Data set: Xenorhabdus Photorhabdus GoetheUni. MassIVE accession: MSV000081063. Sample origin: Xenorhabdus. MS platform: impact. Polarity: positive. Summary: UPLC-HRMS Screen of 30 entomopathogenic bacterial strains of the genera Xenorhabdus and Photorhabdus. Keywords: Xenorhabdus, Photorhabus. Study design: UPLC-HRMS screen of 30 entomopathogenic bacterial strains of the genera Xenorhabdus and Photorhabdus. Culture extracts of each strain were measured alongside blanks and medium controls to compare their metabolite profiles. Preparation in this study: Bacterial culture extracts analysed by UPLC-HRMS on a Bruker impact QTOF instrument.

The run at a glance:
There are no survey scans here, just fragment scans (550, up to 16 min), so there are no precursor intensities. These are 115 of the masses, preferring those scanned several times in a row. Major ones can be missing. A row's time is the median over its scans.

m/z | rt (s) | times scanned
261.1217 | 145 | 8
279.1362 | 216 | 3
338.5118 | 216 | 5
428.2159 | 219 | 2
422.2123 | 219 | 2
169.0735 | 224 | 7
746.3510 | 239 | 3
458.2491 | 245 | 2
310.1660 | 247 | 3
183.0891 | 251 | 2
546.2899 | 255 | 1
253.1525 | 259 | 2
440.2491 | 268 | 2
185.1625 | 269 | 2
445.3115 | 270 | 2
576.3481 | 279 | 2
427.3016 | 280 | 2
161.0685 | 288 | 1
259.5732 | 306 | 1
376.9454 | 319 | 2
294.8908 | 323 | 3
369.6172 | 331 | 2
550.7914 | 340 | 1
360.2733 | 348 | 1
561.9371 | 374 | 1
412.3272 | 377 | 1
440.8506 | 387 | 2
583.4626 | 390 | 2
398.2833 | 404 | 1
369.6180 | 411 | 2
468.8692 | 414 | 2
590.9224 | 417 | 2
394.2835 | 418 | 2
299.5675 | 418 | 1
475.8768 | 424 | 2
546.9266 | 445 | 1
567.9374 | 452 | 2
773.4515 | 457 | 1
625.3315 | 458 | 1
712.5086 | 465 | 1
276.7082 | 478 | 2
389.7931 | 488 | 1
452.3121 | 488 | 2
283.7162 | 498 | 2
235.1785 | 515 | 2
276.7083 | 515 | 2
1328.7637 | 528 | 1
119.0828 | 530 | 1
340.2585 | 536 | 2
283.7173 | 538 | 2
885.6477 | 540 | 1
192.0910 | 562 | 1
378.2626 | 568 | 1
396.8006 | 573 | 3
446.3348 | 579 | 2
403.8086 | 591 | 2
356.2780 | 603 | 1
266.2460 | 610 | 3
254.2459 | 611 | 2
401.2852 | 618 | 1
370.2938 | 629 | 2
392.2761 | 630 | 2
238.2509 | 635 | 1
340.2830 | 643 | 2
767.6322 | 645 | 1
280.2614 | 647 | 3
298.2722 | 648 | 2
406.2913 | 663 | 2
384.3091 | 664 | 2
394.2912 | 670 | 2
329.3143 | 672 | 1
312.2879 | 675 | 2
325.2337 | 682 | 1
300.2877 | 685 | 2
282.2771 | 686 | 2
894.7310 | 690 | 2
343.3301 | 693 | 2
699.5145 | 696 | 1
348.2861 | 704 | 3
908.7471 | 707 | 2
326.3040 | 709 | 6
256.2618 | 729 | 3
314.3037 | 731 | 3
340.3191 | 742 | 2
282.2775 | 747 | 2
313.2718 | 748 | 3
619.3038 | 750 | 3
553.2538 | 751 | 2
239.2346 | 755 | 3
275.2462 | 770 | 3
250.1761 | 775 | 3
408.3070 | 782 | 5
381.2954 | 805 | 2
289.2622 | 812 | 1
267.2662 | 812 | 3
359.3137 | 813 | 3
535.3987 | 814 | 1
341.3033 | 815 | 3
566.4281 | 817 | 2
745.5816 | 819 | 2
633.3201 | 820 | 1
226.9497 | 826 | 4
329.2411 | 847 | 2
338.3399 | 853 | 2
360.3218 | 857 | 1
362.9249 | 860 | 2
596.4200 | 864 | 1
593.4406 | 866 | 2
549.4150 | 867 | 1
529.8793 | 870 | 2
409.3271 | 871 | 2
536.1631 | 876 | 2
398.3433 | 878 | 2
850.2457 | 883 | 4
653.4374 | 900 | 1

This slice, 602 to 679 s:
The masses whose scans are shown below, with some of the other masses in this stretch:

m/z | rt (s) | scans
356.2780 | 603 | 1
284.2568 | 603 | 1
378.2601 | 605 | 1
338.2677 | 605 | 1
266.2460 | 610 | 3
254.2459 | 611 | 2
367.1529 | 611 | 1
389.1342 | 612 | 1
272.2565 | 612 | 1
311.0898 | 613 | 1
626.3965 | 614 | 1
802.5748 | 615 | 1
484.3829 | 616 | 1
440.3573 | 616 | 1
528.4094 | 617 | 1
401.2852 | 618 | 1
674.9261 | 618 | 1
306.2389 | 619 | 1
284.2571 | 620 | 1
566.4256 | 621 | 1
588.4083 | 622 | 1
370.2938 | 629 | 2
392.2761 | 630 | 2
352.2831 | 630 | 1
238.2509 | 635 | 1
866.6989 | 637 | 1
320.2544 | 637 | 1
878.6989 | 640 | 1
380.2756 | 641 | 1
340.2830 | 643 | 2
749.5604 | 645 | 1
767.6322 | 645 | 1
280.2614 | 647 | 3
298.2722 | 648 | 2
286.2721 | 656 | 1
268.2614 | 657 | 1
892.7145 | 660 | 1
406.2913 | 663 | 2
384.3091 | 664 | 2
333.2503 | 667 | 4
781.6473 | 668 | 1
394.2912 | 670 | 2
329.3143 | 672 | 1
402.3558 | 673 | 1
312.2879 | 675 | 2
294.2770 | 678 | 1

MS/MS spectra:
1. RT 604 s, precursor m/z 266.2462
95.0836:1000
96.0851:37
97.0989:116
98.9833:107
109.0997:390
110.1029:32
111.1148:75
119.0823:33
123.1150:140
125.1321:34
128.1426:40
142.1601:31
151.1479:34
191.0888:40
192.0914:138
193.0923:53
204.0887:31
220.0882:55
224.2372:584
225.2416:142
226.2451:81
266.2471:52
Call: Composition C17H32NO+; not identified further. This scan alone may not settle the call.
Assigned peaks:
  266.2471 C17H32NO+ (precursor)
  224.2372 C15H30N+ (loss of C2H2O)
  123.1150 C9H15+
  111.1148 C8H15+
  109.0997 C8H13+
  97.0989 C7H13+
  95.0836 C7H11+

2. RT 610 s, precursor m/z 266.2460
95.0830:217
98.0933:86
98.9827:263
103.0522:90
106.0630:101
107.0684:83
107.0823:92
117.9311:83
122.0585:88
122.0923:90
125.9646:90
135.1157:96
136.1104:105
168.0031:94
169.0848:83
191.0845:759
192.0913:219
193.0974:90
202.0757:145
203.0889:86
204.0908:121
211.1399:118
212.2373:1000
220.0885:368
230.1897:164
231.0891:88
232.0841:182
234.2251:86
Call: Best ion formula, uncertain: C17H32NO+. Much of the strong signal is not assigned to this ion.

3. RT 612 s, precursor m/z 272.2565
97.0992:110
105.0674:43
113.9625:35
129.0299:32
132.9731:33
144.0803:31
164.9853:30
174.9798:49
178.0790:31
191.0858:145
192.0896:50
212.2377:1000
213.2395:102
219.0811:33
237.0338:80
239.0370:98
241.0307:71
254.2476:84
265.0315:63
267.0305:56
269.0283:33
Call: Likely formula C16H33NO2 ([M+H]+, ion C16H34NO2+).
Assigned peaks:
  254.2476 C16H32NO+ (loss of H2O)
  212.2377 C14H30N+ (loss of C2H4O2)
  105.0674 C8H9+
  97.0992 C7H13+

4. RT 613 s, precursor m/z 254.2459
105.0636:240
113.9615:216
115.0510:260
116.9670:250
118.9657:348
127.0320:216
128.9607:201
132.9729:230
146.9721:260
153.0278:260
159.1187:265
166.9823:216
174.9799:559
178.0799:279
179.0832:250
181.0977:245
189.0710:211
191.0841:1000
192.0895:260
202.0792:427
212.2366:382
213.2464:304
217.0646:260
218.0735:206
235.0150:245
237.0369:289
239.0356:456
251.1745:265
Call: Best ion formula, uncertain: C16H32NO+. This scan alone may not settle the call. Much of the strong signal is not assigned to this ion.

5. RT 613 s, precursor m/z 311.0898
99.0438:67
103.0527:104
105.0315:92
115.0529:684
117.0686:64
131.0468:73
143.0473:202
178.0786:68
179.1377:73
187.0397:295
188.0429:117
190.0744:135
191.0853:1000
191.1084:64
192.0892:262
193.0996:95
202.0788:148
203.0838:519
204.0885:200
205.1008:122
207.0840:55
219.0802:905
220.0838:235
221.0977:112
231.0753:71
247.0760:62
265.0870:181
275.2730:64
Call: Best ion formula, uncertain: C18H15O5+. This scan alone may not settle the call.
Assigned peaks:
  219.0802 C16H11O+ (loss of C2H4O4)
  205.1008 C16H13+
  203.0838 C16H11+
  193.0996 C15H13+
  191.0853 C15H11+
  143.0473 C10H7O+
  131.0468 C9H7O+
  117.0686 C9H9+
  115.0529 C9H7+
  105.0315 C7H5O+
  103.0527 C8H7+
  99.0438 C5H7O2+

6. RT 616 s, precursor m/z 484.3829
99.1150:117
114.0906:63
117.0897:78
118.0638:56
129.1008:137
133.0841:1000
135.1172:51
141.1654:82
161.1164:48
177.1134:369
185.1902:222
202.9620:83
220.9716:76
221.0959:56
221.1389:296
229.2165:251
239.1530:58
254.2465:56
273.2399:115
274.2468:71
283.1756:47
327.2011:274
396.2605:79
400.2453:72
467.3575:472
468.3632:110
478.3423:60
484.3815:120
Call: Composition C24H54NO8+; not identified further. Likely class: Organooxygen compounds.
Assigned peaks:
  484.3815 C24H54NO8+ (precursor)
  467.3575 C24H51O8+ (loss of NH3)
  327.2011 C14H31O8+
  283.1756 C12H27O7+
  254.2465 C16H32NO+
  229.2165 C14H29O2+
  185.1902 C12H25O+
  161.1164 C8H17O3+
  135.1172 C10H15+
  133.0841 C6H13O3+
  117.0897 C6H13O2+
  99.1150 C7H15+

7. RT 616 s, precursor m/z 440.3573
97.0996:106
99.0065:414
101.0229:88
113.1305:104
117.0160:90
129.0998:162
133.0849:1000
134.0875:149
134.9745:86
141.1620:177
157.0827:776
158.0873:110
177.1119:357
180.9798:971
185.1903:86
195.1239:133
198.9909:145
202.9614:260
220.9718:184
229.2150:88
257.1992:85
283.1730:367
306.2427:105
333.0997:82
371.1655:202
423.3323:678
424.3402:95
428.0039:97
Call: Likely formula C22H46O7 ([M+NH4]+, ion C22H50NO7+). Likely class: Organooxygen compounds.
Structure candidates for C22H46O7 [M+NH4]+, most likely first:
  0.26 CCCCCCCCCCOCCOCCOCCOCCOCCOCCO
  0.03 CC(C)CCCCCCCOCCOCCOCCOCCOCCOCCO
  0.71 none of these
Assigned peaks:
  423.3323 C22H47O7+ (loss of NH3)
  283.1730 C12H27O7+
  229.2150 C14H29O2+
  185.1903 C12H25O+
  177.1119 C8H17O4+
  157.0827 C8H13O3+
  141.1620 C10H21+
  133.0849 C6H13O3+
  117.0160 C4H5O4+
  113.1305 C8H17+
  101.0229 C4H5O3+
  99.0065 C4H3O3+
  97.0996 C7H13+

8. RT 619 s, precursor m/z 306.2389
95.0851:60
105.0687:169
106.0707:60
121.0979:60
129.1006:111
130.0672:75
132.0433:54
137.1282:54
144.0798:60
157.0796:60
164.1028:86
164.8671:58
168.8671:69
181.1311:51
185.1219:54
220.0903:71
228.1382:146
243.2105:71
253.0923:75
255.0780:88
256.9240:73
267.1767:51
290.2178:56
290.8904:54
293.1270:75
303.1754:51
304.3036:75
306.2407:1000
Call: Composition C17H33NNaO2+; not identified further. Another ion of the same compound would help confirm this.

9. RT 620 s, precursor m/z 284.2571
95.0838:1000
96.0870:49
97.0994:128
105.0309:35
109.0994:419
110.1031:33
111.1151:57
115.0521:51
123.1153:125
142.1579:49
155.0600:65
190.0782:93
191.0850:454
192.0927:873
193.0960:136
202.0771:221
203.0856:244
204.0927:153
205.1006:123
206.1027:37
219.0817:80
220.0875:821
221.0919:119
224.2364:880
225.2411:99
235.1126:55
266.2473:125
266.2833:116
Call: Composition C17H34NO2+; not identified further. Much of the strong signal is not assigned to this ion.

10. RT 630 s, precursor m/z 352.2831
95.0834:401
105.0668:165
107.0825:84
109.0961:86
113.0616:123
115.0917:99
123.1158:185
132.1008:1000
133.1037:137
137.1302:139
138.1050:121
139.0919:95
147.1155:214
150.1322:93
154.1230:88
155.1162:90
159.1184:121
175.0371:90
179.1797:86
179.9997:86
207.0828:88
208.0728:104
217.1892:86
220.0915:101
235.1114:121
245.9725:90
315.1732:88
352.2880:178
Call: Composition C21H38NO3+; not identified further.
Assigned peaks:
  179.1797 C13H23+
  147.1155 C11H15+
  137.1302 C10H17+
  132.1008 C6H14NO2+
  123.1158 C9H15+
  95.0834 C7H11+

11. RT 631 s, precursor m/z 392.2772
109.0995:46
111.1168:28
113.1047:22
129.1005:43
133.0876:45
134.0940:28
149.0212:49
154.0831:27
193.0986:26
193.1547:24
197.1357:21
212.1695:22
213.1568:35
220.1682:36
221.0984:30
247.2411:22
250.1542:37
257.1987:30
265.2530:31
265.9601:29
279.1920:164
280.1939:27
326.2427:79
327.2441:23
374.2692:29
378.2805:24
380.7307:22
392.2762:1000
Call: Likely formula C21H39NO4 ([M+Na]+, ion C21H39NNaO4+). Another ion of the same compound would help confirm this.
Assigned peaks:
  392.2762 C21H39NNaO4+ (precursor)
  265.2530 C18H33O+
  247.2411 C18H31+
  220.1682 C14H22NO+
  111.1168 C8H15+

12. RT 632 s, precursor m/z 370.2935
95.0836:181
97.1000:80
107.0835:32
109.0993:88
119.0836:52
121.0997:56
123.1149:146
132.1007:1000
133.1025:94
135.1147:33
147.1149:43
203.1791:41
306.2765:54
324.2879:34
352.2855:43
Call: Appears at about the same time as scan 11, and the two masses fit one molecule, C21H39NO4, as [M+Na]+ there and [M+H]+ here. So this ion is probably C21H40NO4+.
Assigned peaks:
  306.2765 C20H36NO+ (loss of CH2O2 + H2O)
  203.1791 C15H23+
  147.1149 C11H15+
  132.1007 C6H14NO2+
  123.1149 C9H15+
  121.0997 C9H13+
  119.0836 C9H11+
  109.0993 C8H13+
  97.1000 C7H13+
  95.0836 C7H11+

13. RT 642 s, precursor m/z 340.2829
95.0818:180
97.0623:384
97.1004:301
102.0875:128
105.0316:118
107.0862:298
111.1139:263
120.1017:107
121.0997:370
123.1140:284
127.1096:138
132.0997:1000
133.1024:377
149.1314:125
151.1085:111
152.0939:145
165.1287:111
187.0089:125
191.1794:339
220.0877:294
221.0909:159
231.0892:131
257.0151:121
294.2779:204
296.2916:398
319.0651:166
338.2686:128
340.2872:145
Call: Composition C20H38NO3+; not identified further.
Assigned peaks:
  296.2916 C19H38NO+ (loss of CO2)
  294.2779 C19H36NO+ (loss of CH2O2)
  191.1794 C14H23+
  151.1085 C10H15O+
  149.1314 C11H17+
  132.0997 C6H14NO2+
  127.1096 C8H15O+
  123.1140 C9H15+
  121.0997 C9H13+
  120.1017 C5H14NO2+
  111.1139 C8H15+
  107.0862 C8H11+
  105.0316 C7H5O+
  97.1004 C7H13+
  97.0623 C6H9O+

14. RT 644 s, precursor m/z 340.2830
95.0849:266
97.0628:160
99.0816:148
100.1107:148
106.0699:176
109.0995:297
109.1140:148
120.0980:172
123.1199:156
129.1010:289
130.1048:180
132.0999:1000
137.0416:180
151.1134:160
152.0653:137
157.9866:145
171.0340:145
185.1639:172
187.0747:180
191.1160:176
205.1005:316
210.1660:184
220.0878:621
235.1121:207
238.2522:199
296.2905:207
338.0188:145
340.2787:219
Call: Best ion formula, uncertain: C20H38NO3+. Much of the strong signal is not assigned to this ion.

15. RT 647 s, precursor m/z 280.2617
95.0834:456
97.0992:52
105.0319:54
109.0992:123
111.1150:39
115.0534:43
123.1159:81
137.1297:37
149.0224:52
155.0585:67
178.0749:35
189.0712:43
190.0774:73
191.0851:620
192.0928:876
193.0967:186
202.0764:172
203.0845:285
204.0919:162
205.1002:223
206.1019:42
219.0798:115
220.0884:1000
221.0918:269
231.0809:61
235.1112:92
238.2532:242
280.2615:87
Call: Best ion formula, uncertain: C18H34NO+. This scan alone may not settle the call. Much of the strong signal is not assigned to this ion.

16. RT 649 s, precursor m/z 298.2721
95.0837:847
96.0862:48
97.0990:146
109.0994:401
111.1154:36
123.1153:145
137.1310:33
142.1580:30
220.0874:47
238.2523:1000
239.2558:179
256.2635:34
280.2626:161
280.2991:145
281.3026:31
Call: Likely formula C18H35NO2 ([M+H]+, ion C18H36NO2+).
Structure candidates for C18H35NO2 [M+H]+, most likely first:
  0.12 CC(=O)NCCCCCCCC=CCCCCCCCO (in silico)
  0.03 C=CCCCCCCCCCCCC(O)C(C)NC(C)=O (in silico)
  0.85 none of these
Assigned peaks:
  280.2626 C18H34NO+ (loss of H2O)
  238.2523 C16H32N+ (loss of C2H4O2)
  123.1153 C9H15+
  109.0994 C8H13+
  97.0990 C7H13+
  95.0837 C7H11+

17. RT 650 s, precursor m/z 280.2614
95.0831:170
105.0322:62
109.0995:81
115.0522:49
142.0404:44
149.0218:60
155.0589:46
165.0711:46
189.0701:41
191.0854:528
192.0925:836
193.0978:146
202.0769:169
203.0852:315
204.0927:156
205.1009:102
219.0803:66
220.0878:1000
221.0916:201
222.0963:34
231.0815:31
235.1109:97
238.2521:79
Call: Best ion formula, uncertain: C18H34NO+. This scan alone may not settle the call. Much of the strong signal is not assigned to this ion.

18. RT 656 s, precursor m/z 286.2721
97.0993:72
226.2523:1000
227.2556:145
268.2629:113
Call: Likely formula C17H35NO2 ([M+H]+, ion C17H36NO2+).
Assigned peaks:
  268.2629 C17H34NO+ (loss of H2O)
  226.2523 C15H32N+ (loss of C2H4O2)
  97.0993 C7H13+

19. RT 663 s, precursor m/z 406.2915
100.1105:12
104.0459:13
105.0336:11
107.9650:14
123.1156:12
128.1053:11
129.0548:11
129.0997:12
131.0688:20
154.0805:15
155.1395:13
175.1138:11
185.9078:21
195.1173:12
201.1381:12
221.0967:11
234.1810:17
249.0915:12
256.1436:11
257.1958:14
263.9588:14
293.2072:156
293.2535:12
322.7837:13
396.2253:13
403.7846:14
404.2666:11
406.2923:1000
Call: Likely formula C22H41NO4 ([M+Na]+, ion C22H41NNaO4+). Likely class: Carboxylic acids and derivatives. Another ion of the same compound would help confirm this.
Assigned peaks:
  406.2923 C22H41NNaO4+ (precursor)
  131.0688 C6H11O3+
  129.0548 C6H9O3+
  128.1053 C7H14NO+
  123.1156 C9H15+
  105.0336 C7H5O+
  104.0459 C5H7NNa+
  100.1105 C6H14N+

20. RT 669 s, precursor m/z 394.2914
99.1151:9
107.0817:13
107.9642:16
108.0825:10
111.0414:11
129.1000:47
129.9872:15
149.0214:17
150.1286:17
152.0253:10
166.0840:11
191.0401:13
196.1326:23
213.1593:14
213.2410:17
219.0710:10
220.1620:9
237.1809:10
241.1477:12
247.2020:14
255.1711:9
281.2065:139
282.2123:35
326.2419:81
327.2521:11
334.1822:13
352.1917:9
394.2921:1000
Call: Small ions: 99.1151 C7H15+.

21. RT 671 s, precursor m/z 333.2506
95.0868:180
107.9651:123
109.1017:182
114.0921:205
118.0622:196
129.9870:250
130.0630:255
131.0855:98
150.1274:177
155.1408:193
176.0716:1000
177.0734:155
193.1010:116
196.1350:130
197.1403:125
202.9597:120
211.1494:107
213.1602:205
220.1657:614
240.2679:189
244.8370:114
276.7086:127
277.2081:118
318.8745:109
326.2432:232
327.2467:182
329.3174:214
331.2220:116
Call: Small ions: 150.1274 C10H16N+, 109.1017 C8H13+.

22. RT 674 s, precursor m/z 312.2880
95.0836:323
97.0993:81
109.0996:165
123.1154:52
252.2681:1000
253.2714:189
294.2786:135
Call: Best ion formula, uncertain: C19H38NO2+. This scan alone may not settle the call.
Assigned peaks:
  294.2786 C19H36NO+ (loss of H2O)
  252.2681 C17H34N+ (loss of C2H4O2)
  123.1154 C9H15+
  109.0996 C8H13+
  97.0993 C7H13+
  95.0836 C7H11+

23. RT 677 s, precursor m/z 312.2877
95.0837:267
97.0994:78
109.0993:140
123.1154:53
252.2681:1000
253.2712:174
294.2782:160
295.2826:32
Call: Best ion formula, uncertain: C19H38NO2+. This scan alone may not settle the call.
Assigned peaks:
  294.2782 C19H36NO+ (loss of H2O)
  252.2681 C17H34N+ (loss of C2H4O2)
  123.1154 C9H15+
  109.0993 C8H13+
  97.0994 C7H13+
  95.0837 C7H11+

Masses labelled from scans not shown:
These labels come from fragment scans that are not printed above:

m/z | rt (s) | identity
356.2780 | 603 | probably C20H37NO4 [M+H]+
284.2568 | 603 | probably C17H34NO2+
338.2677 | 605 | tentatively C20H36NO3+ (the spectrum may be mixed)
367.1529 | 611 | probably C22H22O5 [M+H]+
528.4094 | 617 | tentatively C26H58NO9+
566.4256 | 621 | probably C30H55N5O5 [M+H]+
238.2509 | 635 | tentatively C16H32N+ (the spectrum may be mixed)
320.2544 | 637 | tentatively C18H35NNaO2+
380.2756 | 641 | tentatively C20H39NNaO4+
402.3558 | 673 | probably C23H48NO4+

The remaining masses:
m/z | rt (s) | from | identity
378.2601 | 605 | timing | probably [M+Na]+ of the molecule that gives 356.2780 (C20H37NO4)
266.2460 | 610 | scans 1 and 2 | probably C17H32NO+
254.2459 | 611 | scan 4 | tentatively C16H32NO+ (the spectrum may be mixed)
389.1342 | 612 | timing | probably [M+Na]+ of the molecule that gives 367.1529 (C22H22O5)
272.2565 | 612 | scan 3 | probably C16H33NO2 [M+H]+
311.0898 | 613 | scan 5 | tentatively C18H15O5+
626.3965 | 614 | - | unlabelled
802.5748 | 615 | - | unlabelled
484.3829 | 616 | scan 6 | C24H54NO8+
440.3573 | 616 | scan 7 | probably C22H46O7 [M+NH4]+
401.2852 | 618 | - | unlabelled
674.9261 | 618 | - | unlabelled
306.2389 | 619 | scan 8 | probably C17H33NNaO2+
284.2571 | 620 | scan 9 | probably C17H34NO2+ (the spectrum may be mixed)
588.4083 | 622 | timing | probably [M+Na]+ of the molecule that gives 566.4256 (C30H55N5O5)
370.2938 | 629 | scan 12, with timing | probably [M+H]+ of the molecule that gives 392.2761 (C21H39NO4)
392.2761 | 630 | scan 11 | probably C21H39NO4 [M+Na]+
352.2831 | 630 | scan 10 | C21H38NO3+
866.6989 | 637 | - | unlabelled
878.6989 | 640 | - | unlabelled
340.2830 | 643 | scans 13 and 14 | C20H38NO3+
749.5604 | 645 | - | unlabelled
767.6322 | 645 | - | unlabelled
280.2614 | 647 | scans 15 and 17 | tentatively C18H34NO+ (the spectrum may be mixed)
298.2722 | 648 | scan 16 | probably C18H35NO2 [M+H]+
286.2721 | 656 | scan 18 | probably C17H35NO2 [M+H]+
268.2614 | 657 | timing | probably [M+H-H2O]+ of the molecule that gives 286.2721 (C17H35NO2)
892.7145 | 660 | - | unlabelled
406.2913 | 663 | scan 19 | probably C22H41NO4 [M+Na]+
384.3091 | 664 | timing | probably [M+H]+ of the molecule that gives 406.2913 (C22H41NO4)
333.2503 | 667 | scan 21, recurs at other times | unlabelled (perhaps background, or a peak's tail)
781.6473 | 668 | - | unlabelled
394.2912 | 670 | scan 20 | unlabelled
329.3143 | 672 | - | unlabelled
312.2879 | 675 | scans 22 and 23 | tentatively C19H38NO2+
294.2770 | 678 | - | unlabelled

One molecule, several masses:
- At 603 s, 2 masses probably come from one molecule, C20H37NO4: 356.2780 [M+H]+ and 378.2601 [M+Na]+.
- At 611 s, 2 masses probably come from one molecule, C22H22O5: 367.1529 [M+H]+ and 389.1342 [M+Na]+.
- At 621 s, 2 masses probably come from one molecule, C30H55N5O5: 566.4256 [M+H]+ and 588.4083 [M+Na]+.
- At 630 s, 2 masses probably come from one molecule, C21H39NO4: 392.2761 [M+Na]+ and 370.2938 [M+H]+.
- At 656 s, 2 masses probably come from one molecule, C17H35NO2: 286.2721 [M+H]+ and 268.2614 [M+H-H2O]+.
- At 663 s, 2 masses probably come from one molecule, C22H41NO4: 406.2913 [M+Na]+ and 384.3091 [M+H]+.